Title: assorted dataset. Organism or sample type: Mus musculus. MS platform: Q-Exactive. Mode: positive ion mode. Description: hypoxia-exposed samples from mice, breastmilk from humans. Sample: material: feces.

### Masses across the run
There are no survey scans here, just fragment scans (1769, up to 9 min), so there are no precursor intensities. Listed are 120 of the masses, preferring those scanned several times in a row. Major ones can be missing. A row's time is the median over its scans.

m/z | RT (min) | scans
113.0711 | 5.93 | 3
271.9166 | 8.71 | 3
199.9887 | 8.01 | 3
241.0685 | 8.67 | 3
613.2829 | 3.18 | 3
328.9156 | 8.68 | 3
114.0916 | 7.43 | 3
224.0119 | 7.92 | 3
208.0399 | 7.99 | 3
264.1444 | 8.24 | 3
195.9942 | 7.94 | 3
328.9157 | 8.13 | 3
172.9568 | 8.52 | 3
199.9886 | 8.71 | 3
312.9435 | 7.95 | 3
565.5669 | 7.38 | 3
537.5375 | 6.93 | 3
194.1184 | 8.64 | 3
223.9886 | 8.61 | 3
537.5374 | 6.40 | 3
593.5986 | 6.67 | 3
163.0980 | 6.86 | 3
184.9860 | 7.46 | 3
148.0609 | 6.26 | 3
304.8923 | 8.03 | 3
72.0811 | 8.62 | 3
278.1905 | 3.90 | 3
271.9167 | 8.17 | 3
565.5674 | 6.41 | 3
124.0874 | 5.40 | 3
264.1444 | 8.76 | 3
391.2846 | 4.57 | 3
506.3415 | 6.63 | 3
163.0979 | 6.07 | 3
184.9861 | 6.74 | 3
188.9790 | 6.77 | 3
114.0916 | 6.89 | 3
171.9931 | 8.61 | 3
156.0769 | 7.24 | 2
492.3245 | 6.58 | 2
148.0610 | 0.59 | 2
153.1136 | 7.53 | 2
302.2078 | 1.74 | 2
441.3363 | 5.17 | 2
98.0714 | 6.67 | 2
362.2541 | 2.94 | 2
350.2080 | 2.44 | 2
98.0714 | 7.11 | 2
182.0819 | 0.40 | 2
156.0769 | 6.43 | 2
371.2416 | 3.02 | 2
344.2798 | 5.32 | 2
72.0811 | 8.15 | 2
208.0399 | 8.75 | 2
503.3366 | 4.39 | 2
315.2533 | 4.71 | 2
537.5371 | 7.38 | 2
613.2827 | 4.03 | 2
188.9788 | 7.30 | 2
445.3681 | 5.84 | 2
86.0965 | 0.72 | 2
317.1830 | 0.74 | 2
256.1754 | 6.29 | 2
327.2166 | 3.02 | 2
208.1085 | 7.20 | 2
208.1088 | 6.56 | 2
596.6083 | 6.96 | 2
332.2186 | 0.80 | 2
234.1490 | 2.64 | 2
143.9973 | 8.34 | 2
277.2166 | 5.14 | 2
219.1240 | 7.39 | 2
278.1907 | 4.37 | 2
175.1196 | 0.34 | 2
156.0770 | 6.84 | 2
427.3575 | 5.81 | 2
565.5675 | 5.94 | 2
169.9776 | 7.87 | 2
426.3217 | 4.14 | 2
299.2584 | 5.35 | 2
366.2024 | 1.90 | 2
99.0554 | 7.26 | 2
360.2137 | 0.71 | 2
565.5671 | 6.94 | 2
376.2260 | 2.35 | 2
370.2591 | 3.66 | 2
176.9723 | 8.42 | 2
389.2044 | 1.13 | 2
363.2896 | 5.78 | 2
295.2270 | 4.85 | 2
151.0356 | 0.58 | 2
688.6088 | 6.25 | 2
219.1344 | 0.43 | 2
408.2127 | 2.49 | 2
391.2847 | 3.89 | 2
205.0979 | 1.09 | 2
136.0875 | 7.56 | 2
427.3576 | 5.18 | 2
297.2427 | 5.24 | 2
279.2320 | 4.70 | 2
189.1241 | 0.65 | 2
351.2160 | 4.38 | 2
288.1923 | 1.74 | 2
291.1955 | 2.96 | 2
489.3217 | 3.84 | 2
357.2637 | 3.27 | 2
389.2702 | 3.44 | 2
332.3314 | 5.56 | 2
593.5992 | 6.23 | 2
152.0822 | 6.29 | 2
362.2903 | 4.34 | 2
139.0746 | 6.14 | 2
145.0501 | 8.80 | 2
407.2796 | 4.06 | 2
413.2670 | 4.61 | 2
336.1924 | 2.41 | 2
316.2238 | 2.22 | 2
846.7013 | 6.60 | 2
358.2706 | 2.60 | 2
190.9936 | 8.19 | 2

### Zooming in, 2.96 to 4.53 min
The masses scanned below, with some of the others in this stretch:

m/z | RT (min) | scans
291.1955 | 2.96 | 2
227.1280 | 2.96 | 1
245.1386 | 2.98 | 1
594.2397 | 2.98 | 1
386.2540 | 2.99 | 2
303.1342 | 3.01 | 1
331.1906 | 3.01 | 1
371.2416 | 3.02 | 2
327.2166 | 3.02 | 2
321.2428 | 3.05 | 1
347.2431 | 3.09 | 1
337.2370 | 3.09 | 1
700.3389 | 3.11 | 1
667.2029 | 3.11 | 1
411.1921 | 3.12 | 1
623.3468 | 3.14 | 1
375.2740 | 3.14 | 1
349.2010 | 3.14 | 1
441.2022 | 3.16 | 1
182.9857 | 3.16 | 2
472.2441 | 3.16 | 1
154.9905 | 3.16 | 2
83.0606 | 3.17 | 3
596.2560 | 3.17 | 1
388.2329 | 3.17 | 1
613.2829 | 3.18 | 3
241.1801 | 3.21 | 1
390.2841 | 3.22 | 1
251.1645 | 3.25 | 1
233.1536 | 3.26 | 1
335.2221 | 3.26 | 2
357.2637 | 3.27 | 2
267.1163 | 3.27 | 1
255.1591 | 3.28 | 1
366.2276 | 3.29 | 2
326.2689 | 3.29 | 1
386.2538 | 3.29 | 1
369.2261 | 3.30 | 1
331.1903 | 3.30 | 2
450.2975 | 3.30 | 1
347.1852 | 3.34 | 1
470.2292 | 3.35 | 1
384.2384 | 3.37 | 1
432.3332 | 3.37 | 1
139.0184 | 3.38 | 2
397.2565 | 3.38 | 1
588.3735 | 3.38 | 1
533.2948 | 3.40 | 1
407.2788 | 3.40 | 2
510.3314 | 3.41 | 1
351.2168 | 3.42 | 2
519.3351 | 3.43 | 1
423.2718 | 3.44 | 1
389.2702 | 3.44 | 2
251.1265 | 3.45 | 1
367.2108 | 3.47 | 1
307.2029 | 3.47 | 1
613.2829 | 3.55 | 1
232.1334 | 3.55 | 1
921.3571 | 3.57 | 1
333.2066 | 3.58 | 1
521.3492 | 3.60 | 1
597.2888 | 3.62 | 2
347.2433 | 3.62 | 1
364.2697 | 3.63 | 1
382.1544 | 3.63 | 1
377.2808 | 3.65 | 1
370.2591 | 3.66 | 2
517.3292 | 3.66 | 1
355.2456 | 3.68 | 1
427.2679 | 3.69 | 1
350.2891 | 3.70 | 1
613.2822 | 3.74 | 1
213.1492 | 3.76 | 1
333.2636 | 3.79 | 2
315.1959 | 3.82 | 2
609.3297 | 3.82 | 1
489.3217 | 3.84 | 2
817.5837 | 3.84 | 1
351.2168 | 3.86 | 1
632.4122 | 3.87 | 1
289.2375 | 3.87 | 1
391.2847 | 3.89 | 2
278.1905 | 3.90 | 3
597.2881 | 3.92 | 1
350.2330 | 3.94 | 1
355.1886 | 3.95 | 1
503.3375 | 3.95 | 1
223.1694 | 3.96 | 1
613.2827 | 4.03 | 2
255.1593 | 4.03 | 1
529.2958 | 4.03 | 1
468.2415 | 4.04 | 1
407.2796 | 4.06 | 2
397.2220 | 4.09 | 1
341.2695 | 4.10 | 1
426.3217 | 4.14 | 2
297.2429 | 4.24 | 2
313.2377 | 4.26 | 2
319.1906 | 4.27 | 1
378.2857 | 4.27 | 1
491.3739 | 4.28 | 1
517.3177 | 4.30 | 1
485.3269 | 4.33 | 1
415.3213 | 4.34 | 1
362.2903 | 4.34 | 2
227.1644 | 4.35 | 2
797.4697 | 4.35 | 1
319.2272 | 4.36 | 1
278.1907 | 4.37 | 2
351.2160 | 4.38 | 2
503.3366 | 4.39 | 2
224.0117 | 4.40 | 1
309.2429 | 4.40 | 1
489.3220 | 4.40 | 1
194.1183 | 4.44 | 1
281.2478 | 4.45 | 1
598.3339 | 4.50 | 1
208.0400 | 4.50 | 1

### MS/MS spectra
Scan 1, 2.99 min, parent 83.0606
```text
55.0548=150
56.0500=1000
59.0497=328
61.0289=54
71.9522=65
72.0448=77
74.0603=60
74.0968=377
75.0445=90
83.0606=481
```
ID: [M+H]+ of C4H6N2; best candidate, uncertain: Fomepizole, Cc1cn[nH]c1. Likely class: Azoles.
Peaks: 83.0606 C4H7N2+ precursor | 56.0500 C3H6N+ loss of HCN
Structure candidates for C4H6N2 [M+H]+, most likely first: Fomepizole, Cc1cn[nH]c1 (0.61) | 4-methylimidazole, Cc1cnc[nH]1 (0.06) | other (0.33)

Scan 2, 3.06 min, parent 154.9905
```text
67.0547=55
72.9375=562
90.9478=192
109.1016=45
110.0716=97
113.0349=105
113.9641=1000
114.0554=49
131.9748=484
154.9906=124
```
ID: Reads as inorganic or metal-containing ion.

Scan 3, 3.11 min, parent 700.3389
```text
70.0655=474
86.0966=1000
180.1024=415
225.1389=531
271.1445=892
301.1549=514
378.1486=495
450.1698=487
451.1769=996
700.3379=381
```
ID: Fragments with one fitting formula: 86.0966 C5H12N+, 70.0655 C4H8N+. No formula scored well. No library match.

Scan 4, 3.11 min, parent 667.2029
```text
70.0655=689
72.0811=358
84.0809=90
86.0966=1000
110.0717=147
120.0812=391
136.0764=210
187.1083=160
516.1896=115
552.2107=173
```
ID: Fragments with one fitting formula: 136.0764 C8H10NO+, 120.0812 C8H10N+, 110.0717 C5H8N3+, 86.0966 C5H12N+, 84.0809 C5H10N+, 72.0811 C4H10N+, 70.0655 C4H8N+. No formula scored well. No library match.

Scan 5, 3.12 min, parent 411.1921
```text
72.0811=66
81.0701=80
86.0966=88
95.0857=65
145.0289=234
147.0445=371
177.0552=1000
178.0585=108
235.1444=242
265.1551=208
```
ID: [M+H]+ of C23H26N2O5; best candidate, uncertain: COc1cc(C=CC(=O)NCCCCNC(=O)C=Cc2ccc(O)cc2)ccc1O. Likely class: Cinnamic acids and derivatives.
Peaks: 265.1551 C14H21N2O3+ | 235.1444 C13H19N2O2+ | 177.0552 C10H9O3+ | 147.0445 C9H7O2+ | 145.0289 C9H5O2+ | 95.0857 C7H11+ | 86.0966 C5H12N+ | 81.0701 C6H9+ | 72.0811 C4H10N+
Structure candidates for C23H26N2O5 [M+H]+, most likely first: COc1cc(C=CC(=O)NCCCCNC(=O)C=Cc2ccc(O)cc2)ccc1O (0.69) | Coumaroyl feruloylputrescine, COc1cc(C=CC(=O)N(CCCCN)C(=O)C=Cc2ccc(O)cc2)ccc1O (0.04) | other (0.27)

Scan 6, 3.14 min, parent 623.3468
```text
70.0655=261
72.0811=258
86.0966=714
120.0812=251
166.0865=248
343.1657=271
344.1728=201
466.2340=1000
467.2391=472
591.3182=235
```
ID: Likely formula C34H46N4O7 ([M+H]+, ion C34H47N4O7+).
Peaks: 591.3182 C33H43N4O6+ loss of CH4O | 466.2340 C26H32N3O5+ | 344.1728 C19H24N2O4+• | 343.1657 C19H23N2O4+ | 166.0865 C9H12NO2+ | 120.0812 C8H10N+ | 86.0966 C5H12N+ | 72.0811 C4H10N+ | 70.0655 C4H8N+

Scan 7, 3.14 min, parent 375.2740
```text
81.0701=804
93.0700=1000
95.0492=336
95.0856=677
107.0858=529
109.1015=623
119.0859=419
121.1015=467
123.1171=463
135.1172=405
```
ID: Fragments with one fitting formula: 135.1172 C10H15+, 123.1171 C9H15+, 119.0859 C9H11+, 109.1015 C8H13+, 107.0858 C8H11+, 95.0856 C7H11+, 95.0492 C6H7O+, 93.0700 C7H9+, 81.0701 C6H9+. No formula scored well. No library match.

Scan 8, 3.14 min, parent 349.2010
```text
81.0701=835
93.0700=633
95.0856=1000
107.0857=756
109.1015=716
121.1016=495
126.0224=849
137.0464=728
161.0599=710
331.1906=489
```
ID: Likely formula C20H28O5 ([M+H]+, ion C20H29O5+). A better scan would help confirm this.
Peaks: 331.1906 C20H27O4+ loss of H2O | 161.0599 C10H9O2+ | 109.1015 C8H13+ | 107.0857 C8H11+ | 95.0856 C7H11+ | 93.0700 C7H9+ | 81.0701 C6H9+

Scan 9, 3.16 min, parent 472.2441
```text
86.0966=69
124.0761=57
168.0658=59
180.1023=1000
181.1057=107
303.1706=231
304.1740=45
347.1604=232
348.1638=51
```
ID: Fragments with one fitting formula: 168.0658 C8H10NO3+, 124.0761 C7H10NO+, 86.0966 C5H12N+. Tentative formulas, best first: C25H34N3O6+, score 0.29. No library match.

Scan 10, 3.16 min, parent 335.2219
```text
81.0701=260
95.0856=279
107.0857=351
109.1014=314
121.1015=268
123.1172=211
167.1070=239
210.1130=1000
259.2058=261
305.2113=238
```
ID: Likely formula C20H30O4 ([M+H]+, ion C20H31O4+).
Peaks: 305.2113 C19H29O3+ loss of CH2O | 259.2058 C18H27O+ loss of C2H4O3 | 167.1070 C10H15O2+ | 123.1172 C9H15+ | 109.1014 C8H13+ | 107.0857 C8H11+ | 95.0856 C7H11+ | 81.0701 C6H9+

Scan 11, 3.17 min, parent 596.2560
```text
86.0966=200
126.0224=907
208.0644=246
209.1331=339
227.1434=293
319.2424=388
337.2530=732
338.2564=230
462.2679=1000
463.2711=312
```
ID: Composition C26H46NO10S2+; not identified further. Likely class: Steroids and steroid derivatives.
Peaks: 337.2530 C24H33O+ | 319.2424 C24H31+ | 227.1434 C16H19O+ | 209.1331 C16H17+ | 208.0644 C7H14NO4S+ | 126.0224 C2H8NO3S+ | 86.0966 C5H12N+

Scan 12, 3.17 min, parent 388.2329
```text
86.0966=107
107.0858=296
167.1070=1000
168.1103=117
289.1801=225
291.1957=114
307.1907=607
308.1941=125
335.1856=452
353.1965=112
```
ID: Likely formula C19H30O7 ([M+NH4]+, ion C19H34NO7+).
Peaks: 353.1965 C19H29O6+ loss of H2O + NH3 | 335.1856 C19H27O5+ loss of 2 H2O + NH3 | 307.1907 C18H27O4+ | 291.1957 C18H27O3+ | 289.1801 C18H25O3+ | 167.1070 C10H15O2+ | 107.0858 C8H11+

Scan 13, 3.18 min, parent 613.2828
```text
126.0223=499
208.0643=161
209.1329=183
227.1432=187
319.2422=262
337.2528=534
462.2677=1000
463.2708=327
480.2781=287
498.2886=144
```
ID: Composition C26H49N2O10S2+; not identified further. Likely class: Steroids and steroid derivatives.
Peaks: 227.1432 C16H19O+ | 208.0643 C7H14NO4S+ | 126.0223 C2H8NO3S+

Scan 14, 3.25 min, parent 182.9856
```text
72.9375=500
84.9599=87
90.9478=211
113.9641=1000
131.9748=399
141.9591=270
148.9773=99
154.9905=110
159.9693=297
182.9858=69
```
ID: Reads as inorganic or metal-containing ion.

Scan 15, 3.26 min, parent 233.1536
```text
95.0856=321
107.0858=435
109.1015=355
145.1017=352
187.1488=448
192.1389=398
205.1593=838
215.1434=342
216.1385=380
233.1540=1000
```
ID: Losses from the precursor: H2O to 215.1434, CO to 205.1593, CH2O2 to 187.1488. Fragments with one fitting formula: 145.1017 C11H13+, 109.1015 C8H13+, 107.0858 C8H11+, 95.0856 C7H11+. No formula scored well. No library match.

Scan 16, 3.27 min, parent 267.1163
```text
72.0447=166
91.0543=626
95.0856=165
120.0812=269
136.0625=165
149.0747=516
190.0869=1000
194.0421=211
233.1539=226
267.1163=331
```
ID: [M+H]+ of C13H18N2O2S, probably 3-[(2-phenylacetyl)amino]-N-(2-sulfanylethyl)propanamide, O=C(CCNC(=O)Cc1ccccc1)NCCS.
Peaks: 267.1163 C13H19N2O2S+ precursor | 190.0869 C11H12NO2+ loss of C2H7NS | 149.0747 C5H13N2OS+ | 120.0812 C8H10N+ | 95.0856 C7H11+ | 91.0543 C7H7+ benzyl/tropylium | 72.0447 C3H6NO+
Structure candidates for C13H18N2O2S [M+H]+, most likely first: 3-[(2-phenylacetyl)amino]-N-(2-sulfanylethyl)propanamide, O=C(CCNC(=O)Cc1ccccc1)NCCS (0.76) | other (0.24)

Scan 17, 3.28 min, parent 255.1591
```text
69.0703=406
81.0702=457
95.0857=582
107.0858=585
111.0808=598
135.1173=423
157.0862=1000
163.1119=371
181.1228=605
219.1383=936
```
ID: Losses from the precursor: 2 H2O to 219.1383. Fragments with one fitting formula: 163.1119 C11H15O+, 157.0862 C8H13O3+, 135.1173 C10H15+, 111.0808 C7H11O+, 107.0858 C8H11+, 95.0857 C7H11+, 81.0702 C6H9+, 69.0703 C5H9+. No formula scored well. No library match.

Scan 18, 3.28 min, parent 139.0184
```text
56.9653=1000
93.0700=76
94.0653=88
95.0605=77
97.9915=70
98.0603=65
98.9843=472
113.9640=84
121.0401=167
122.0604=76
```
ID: Reads as inorganic or metal-containing ion. A better scan would help confirm this.

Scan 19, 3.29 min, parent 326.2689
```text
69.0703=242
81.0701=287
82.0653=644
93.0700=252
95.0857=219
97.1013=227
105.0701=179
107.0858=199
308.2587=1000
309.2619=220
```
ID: Tentatively the lipid SPB 19:3;O3 (C19H35NO3, [M+H]+).
Peaks: 308.2587 C19H34NO2+ loss of H2O | 107.0858 C8H11+ | 105.0701 C8H9+ | 97.1013 C7H13+ | 95.0857 C7H11+ | 93.0700 C7H9+ | 82.0653 C5H8N+ | 81.0701 C6H9+ | 69.0703 C5H9+

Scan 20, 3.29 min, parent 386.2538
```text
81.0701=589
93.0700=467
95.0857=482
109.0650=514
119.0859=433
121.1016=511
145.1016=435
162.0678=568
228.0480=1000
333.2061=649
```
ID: Composition C20H36NO6+; not identified further.
Peaks: 333.2061 C20H29O4+ loss of 2 H2O + NH3 | 162.0678 C10H10O2+• | 145.1016 C11H13+ | 119.0859 C9H11+ | 109.0650 C7H9O+ | 95.0857 C7H11+ | 93.0700 C7H9+ | 81.0701 C6H9+

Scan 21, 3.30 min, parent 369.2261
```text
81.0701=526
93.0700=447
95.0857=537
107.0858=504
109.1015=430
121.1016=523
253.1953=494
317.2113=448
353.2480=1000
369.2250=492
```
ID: Fragments with one fitting formula: 109.1015 C8H13+, 107.0858 C8H11+, 95.0857 C7H11+, 93.0700 C7H9+, 81.0701 C6H9+. No formula scored well. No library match.

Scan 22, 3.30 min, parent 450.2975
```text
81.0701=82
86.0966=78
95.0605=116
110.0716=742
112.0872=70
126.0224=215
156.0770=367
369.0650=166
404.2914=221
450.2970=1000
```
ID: Likely formula C24H39N3O5 ([M+H]+, ion C24H40N3O5+). Likely class: Carboxylic acids and derivatives.
Peaks: 450.2970 C24H40N3O5+ precursor | 404.2914 C23H38N3O3+ loss of CH2O2 | 156.0770 C6H10N3O2+ | 112.0872 C5H10N3+ | 110.0716 C5H8N3+ | 95.0605 C5H7N2+ | 86.0966 C5H12N+ | 81.0701 C6H9+

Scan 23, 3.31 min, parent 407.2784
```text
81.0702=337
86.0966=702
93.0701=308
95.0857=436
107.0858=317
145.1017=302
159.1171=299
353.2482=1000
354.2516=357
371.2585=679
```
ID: Losses from the precursor: 2 H2O to 371.2585, 3 H2O to 353.2482. Fragments with one fitting formula: 159.1171 C12H15+, 145.1017 C11H13+, 107.0858 C8H11+, 95.0857 C7H11+, 93.0701 C7H9+, 86.0966 C5H12N+, 81.0702 C6H9+. No formula scored well. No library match.

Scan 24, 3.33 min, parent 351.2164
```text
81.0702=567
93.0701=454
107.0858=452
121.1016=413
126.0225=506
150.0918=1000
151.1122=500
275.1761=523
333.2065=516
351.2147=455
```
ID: Losses from the precursor: H2O to 333.2065. Fragments with one fitting formula: 151.1122 C10H15O+, 150.0918 C9H12NO+, 107.0858 C8H11+, 93.0701 C7H9+, 81.0702 C6H9+. No formula scored well. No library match.

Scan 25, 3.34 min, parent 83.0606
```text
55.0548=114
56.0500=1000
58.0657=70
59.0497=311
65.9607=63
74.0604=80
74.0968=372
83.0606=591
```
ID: [M+H]+ of C4H6N2; best candidate, uncertain: Fomepizole, Cc1cn[nH]c1. Likely class: Azoles.
Peaks: 83.0606 C4H7N2+ precursor | 56.0500 C3H6N+ loss of HCN
Structure candidates for C4H6N2 [M+H]+, most likely first: Fomepizole, Cc1cn[nH]c1 (0.62) | 4-methylimidazole, Cc1cnc[nH]1 (0.06) | other (0.32)

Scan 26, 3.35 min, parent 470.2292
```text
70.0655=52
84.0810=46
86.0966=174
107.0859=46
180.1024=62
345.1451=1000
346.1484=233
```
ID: Tentative formulas, best first: C25H32N3O6+, score 0.61. The first would be C25H31N3O6 as [M+H]+. Under C25H32N3O6+: assigned product ions: 345.1451 C18H21N2O5+, 180.1024 C10H14NO2+, 107.0859 C8H11+, 86.0966 C5H12N+, 84.0810 C5H10N+, 70.0655 C4H8N+. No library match.

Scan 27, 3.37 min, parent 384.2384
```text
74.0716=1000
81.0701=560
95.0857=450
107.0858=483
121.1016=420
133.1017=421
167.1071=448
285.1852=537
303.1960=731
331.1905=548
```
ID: Composition C20H34NO6+; not identified further.
Peaks: 331.1905 C20H27O4+ loss of 2 H2O + NH3 | 303.1960 C19H27O3+ | 285.1852 C19H25O2+ | 167.1071 C10H15O2+ | 133.1017 C10H13+ | 107.0858 C8H11+ | 95.0857 C7H11+ | 81.0701 C6H9+

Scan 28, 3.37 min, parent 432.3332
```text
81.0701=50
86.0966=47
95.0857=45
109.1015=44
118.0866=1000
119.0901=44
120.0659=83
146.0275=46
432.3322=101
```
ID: Fragments with one fitting formula: 120.0659 C4H10NO3+, 118.0866 C5H12NO2+, 81.0701 C6H9+. Tentative formulas, best first: C23H46NO6+, score 0.37. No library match.

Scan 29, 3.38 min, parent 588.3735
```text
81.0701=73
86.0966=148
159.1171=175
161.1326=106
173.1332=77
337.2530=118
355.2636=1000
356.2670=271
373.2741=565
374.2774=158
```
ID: Likely formula C30H50O10 ([M+NH4]+, ion C30H54NO10+). Much of the strong signal is not assigned to this ion.

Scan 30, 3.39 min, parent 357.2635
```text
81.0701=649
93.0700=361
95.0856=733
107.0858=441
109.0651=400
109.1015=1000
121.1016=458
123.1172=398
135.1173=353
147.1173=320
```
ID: Fragments with one fitting formula: 147.1173 C11H15+, 135.1173 C10H15+, 123.1172 C9H15+, 109.1015 C8H13+, 109.0651 C7H9O+, 107.0858 C8H11+, 95.0856 C7H11+, 93.0700 C7H9+, 81.0701 C6H9+. No formula scored well. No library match.

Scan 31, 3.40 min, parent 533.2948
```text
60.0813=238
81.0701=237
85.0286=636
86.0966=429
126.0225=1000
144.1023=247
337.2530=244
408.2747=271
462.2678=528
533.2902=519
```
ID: Fragments with one fitting formula: 144.1023 C7H14NO2+, 86.0966 C5H12N+, 85.0286 C4H5O2+, 81.0701 C6H9+, 60.0813 C3H10N+. No formula scored well. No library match.

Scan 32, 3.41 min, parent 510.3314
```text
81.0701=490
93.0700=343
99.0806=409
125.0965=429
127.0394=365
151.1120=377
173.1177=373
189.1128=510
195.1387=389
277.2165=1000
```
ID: Fragments with one fitting formula: 173.1177 C9H17O3+, 151.1120 C10H15O+, 127.0394 C6H7O3+, 125.0965 C8H13O+, 99.0806 C6H11O+, 93.0700 C7H9+, 81.0701 C6H9+. No formula scored well. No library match.

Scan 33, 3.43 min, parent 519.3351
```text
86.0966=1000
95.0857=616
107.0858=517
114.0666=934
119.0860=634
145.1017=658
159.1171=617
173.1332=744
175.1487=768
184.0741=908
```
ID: Fragments with one fitting formula: 173.1332 C13H17+, 159.1171 C12H15+, 145.1017 C11H13+, 119.0860 C9H11+, 114.0666 C4H8N3O+, 107.0858 C8H11+, 95.0857 C7H11+, 86.0966 C5H12N+. No formula scored well. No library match.

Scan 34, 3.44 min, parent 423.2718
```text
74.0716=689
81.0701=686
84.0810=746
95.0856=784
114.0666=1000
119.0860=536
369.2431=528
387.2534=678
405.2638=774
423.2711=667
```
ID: Fragments with one fitting formula: 119.0860 C9H11+, 114.0666 C4H8N3O+, 95.0856 C7H11+, 84.0810 C5H10N+, 81.0701 C6H9+, 74.0716 C2H8N3+. No formula scored well. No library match.

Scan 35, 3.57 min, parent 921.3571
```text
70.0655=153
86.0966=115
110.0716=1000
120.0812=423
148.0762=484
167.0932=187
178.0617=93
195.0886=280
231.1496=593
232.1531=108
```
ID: Tentative composition C42H53N10O12S+. A better scan would help confirm this.
Peaks: 231.1496 C14H19N2O+ | 167.0932 C7H11N4O+ | 148.0762 C9H10NO+ | 120.0812 C8H10N+ | 110.0716 C5H8N3+ | 86.0966 C5H12N+ | 70.0655 C4H8N+

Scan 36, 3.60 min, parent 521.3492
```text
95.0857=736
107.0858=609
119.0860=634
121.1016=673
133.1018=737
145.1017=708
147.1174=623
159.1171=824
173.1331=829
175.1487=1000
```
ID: Fragments with one fitting formula: 173.1331 C13H17+, 159.1171 C12H15+, 147.1174 C11H15+, 145.1017 C11H13+, 133.1018 C10H13+, 119.0860 C9H11+, 107.0858 C8H11+, 95.0857 C7H11+. Tentative formulas, best first: C31H45N4O3+, score 0.33. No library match.

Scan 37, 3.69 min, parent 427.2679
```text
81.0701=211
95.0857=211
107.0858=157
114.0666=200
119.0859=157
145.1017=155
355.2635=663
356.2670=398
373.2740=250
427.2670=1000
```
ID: Fragments with one fitting formula: 145.1017 C11H13+, 119.0859 C9H11+, 114.0666 C4H8N3O+, 107.0858 C8H11+, 95.0857 C7H11+, 81.0701 C6H9+. No formula scored well. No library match.

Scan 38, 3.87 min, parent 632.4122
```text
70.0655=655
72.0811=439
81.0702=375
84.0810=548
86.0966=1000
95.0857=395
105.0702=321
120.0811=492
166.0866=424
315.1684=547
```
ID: Tentative formulas, best first: C31H58N3O10+, score 0.76. Under C31H58N3O10+: assigned product ions: 166.0866 C9H12NO2+, 120.0811 C8H10N+, 105.0702 C8H9+, 95.0857 C7H11+, 86.0966 C5H12N+, 84.0810 C5H10N+, 81.0702 C6H9+, 72.0811 C4H10N+, 70.0655 C4H8N+. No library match.

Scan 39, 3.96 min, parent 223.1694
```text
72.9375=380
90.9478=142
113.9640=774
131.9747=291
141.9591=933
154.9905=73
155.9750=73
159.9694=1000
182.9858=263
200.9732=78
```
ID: Tentative composition C14H23O2+. The call may need more than this one scan. Much of the strong signal is not assigned to this ion.

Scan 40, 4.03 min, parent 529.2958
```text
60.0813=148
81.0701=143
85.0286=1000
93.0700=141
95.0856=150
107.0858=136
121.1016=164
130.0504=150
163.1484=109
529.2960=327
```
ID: Fragments with one fitting formula: 163.1484 C12H19+, 130.0504 C5H8NO3+, 107.0858 C8H11+, 95.0856 C7H11+, 93.0700 C7H9+, 85.0286 C4H5O2+, 81.0701 C6H9+, 60.0813 C3H10N+. Tentative formulas, best first: C26H45N2O7S+, score 0.18. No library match.

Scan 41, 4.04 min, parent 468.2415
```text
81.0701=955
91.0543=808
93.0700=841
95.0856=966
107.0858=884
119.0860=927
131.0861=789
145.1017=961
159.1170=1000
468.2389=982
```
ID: Tentative formulas, best first: C24H38NO6S+, score 0.82. Under C24H38NO6S+: fragment formulas: 159.1170 C12H15+, 145.1017 C11H13+, 131.0861 C10H11+, 119.0860 C9H11+, 107.0858 C8H11+, 95.0856 C7H11+, 93.0700 C7H9+, 91.0543 C7H7+, 81.0701 C6H9+. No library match.

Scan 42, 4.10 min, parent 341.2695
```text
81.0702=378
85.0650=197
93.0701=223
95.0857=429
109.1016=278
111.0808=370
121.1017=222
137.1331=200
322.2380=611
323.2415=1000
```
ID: Fragments with one fitting formula: 137.1331 C10H17+, 111.0808 C7H11O+, 109.1016 C8H13+, 95.0857 C7H11+, 93.0701 C7H9+, 85.0650 C5H9O+, 81.0702 C6H9+. No formula scored well. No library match.

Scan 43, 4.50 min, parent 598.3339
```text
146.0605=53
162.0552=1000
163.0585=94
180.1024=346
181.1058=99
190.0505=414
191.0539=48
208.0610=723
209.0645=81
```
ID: Tentative formulas, best first: C29H48N3O10+, score 0.26. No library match.

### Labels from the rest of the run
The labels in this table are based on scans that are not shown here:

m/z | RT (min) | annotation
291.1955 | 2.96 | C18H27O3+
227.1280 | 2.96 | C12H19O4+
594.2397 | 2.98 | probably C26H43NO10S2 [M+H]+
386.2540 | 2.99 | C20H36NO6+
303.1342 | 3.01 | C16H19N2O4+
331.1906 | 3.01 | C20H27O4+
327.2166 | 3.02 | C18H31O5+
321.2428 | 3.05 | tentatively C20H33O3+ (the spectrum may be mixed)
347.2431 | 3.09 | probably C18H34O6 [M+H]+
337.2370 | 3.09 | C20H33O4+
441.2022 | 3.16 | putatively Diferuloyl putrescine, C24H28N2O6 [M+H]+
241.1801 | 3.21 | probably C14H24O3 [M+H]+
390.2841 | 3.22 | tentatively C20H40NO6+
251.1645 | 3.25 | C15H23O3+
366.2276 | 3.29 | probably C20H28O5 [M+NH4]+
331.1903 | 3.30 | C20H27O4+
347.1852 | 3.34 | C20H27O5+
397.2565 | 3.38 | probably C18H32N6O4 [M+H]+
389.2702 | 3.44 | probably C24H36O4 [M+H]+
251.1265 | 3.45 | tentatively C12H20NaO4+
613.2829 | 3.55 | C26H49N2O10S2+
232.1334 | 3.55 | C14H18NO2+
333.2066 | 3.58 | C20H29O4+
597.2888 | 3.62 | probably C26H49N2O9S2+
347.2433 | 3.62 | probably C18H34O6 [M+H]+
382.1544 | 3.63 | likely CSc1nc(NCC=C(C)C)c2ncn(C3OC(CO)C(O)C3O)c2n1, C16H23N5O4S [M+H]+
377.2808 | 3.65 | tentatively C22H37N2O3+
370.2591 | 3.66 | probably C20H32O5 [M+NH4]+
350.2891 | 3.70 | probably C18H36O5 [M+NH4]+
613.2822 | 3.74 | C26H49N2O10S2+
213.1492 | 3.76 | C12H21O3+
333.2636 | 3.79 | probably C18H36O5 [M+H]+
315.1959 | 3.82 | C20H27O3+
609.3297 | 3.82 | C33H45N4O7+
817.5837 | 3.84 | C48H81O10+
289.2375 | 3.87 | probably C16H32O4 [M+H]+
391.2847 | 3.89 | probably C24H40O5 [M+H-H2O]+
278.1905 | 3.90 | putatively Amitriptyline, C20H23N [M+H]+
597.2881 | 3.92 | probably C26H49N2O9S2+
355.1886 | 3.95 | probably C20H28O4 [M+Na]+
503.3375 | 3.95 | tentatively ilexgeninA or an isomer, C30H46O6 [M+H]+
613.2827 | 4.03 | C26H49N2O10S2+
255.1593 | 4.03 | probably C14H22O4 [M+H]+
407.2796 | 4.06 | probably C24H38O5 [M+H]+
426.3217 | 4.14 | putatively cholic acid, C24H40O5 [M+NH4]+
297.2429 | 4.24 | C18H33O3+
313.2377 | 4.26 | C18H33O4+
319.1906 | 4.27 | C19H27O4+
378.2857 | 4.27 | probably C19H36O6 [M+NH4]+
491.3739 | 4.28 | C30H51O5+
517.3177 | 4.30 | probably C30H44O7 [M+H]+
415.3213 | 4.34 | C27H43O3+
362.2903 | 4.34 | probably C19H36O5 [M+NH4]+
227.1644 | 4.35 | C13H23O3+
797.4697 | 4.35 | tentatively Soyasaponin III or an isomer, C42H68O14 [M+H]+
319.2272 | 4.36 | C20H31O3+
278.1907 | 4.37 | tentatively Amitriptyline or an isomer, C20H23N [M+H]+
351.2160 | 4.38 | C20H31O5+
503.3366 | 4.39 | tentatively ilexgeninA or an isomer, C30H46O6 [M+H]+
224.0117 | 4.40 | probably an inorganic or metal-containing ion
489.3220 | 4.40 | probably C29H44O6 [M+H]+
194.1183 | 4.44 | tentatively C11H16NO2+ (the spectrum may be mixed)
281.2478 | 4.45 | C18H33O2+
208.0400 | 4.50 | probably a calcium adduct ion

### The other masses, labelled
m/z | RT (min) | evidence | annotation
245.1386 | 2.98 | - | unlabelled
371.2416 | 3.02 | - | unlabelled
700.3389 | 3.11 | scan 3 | unlabelled
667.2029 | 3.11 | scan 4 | unlabelled
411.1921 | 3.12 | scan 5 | tentatively COc1cc(C=CC(=O)NCCCCNC(=O)C=Cc2ccc(O)cc2)ccc1O, C23H26N2O5 [M+H]+
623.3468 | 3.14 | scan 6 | probably C34H46N4O7 [M+H]+
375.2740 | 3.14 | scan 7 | unlabelled
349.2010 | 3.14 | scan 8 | probably C20H28O5 [M+H]+
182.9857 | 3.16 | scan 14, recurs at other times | probably an inorganic or metal-containing ion (perhaps background, or a peak's tail)
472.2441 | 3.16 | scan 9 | unlabelled
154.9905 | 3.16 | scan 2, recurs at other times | probably an inorganic or metal-containing ion (perhaps background, or a peak's tail)
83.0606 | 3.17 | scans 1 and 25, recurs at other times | tentatively Fomepizole, C4H6N2 [M+H]+ (perhaps background, or a peak's tail)
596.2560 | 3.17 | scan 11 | C26H46NO10S2+
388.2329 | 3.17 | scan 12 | probably C19H30O7 [M+NH4]+
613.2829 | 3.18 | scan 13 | C26H49N2O10S2+
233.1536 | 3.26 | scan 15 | unlabelled
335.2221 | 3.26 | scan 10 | probably C20H30O4 [M+H]+
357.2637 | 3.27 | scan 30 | unlabelled
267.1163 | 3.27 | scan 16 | likely 3-[(2-phenylacetyl)amino]-N-(2-sulfanylethyl)propanamide, C13H18N2O2S [M+H]+
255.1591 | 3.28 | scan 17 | unlabelled
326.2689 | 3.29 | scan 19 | tentatively SPB 19:3;O3, C19H35NO3 [M+H]+
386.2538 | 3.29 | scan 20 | C20H36NO6+
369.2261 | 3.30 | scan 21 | unlabelled
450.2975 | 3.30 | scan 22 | probably C24H39N3O5 [M+H]+
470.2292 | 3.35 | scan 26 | unlabelled
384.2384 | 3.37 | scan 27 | C20H34NO6+
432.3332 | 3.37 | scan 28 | unlabelled
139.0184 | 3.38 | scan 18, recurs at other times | probably an inorganic or metal-containing ion (perhaps background, or a peak's tail)
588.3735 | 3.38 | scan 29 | probably C30H50O10 [M+NH4]+ (the spectrum may be mixed)
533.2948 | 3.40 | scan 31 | unlabelled
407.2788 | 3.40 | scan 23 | unlabelled
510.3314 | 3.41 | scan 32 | unlabelled
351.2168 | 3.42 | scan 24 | unlabelled
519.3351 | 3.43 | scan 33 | unlabelled
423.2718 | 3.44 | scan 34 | unlabelled
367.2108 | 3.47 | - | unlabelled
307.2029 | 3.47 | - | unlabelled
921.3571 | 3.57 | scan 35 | tentatively C42H53N10O12S+
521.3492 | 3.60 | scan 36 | unlabelled
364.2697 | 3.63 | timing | probably [M+NH4]+ of the molecule that gives 347.2433 (C18H34O6)
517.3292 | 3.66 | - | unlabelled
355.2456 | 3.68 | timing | probably [M+Na]+ of the molecule that gives 350.2891 (C18H36O5)
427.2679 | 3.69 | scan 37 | unlabelled
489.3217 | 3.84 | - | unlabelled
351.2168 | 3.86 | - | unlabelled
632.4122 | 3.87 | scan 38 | unlabelled
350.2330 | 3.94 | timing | probably [M+NH4]+ of the molecule that gives 355.1886 (C20H28O4)
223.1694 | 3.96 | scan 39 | tentatively C14H23O2+ (the spectrum may be mixed)
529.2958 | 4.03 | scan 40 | unlabelled
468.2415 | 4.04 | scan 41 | unlabelled
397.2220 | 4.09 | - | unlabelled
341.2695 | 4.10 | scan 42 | unlabelled
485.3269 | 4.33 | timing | probably [M+H-H2O]+ of the molecule that gives 503.3366 (tentatively ilexgeninA or an isomer)
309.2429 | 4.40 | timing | probably [M+H-2H2O]+ of the molecule that gives 362.2903 (C19H36O5)
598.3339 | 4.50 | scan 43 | unlabelled

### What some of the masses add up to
- At 3.62 min, 2 masses probably come from one molecule, C18H34O6: 347.2433 [M+H]+ and 364.2697 [M+NH4]+.
- At 3.70 min, 2 masses probably come from one molecule, C18H36O5: 350.2891 [M+NH4]+ and 355.2456 [M+Na]+.
- At 3.95 min, 2 masses probably come from one molecule, C20H28O4: 355.1886 [M+Na]+ and 350.2330 [M+NH4]+.
- At 4.34 min, 2 masses probably come from one molecule, C19H36O5: 362.2903 [M+NH4]+ and 309.2429 [M+H-2H2O]+.
- At 4.39 min, 2 masses probably come from one molecule, tentatively ilexgeninA or an isomer (C30H46O6): 503.3366 [M+H]+ and 485.3269 [M+H-H2O]+.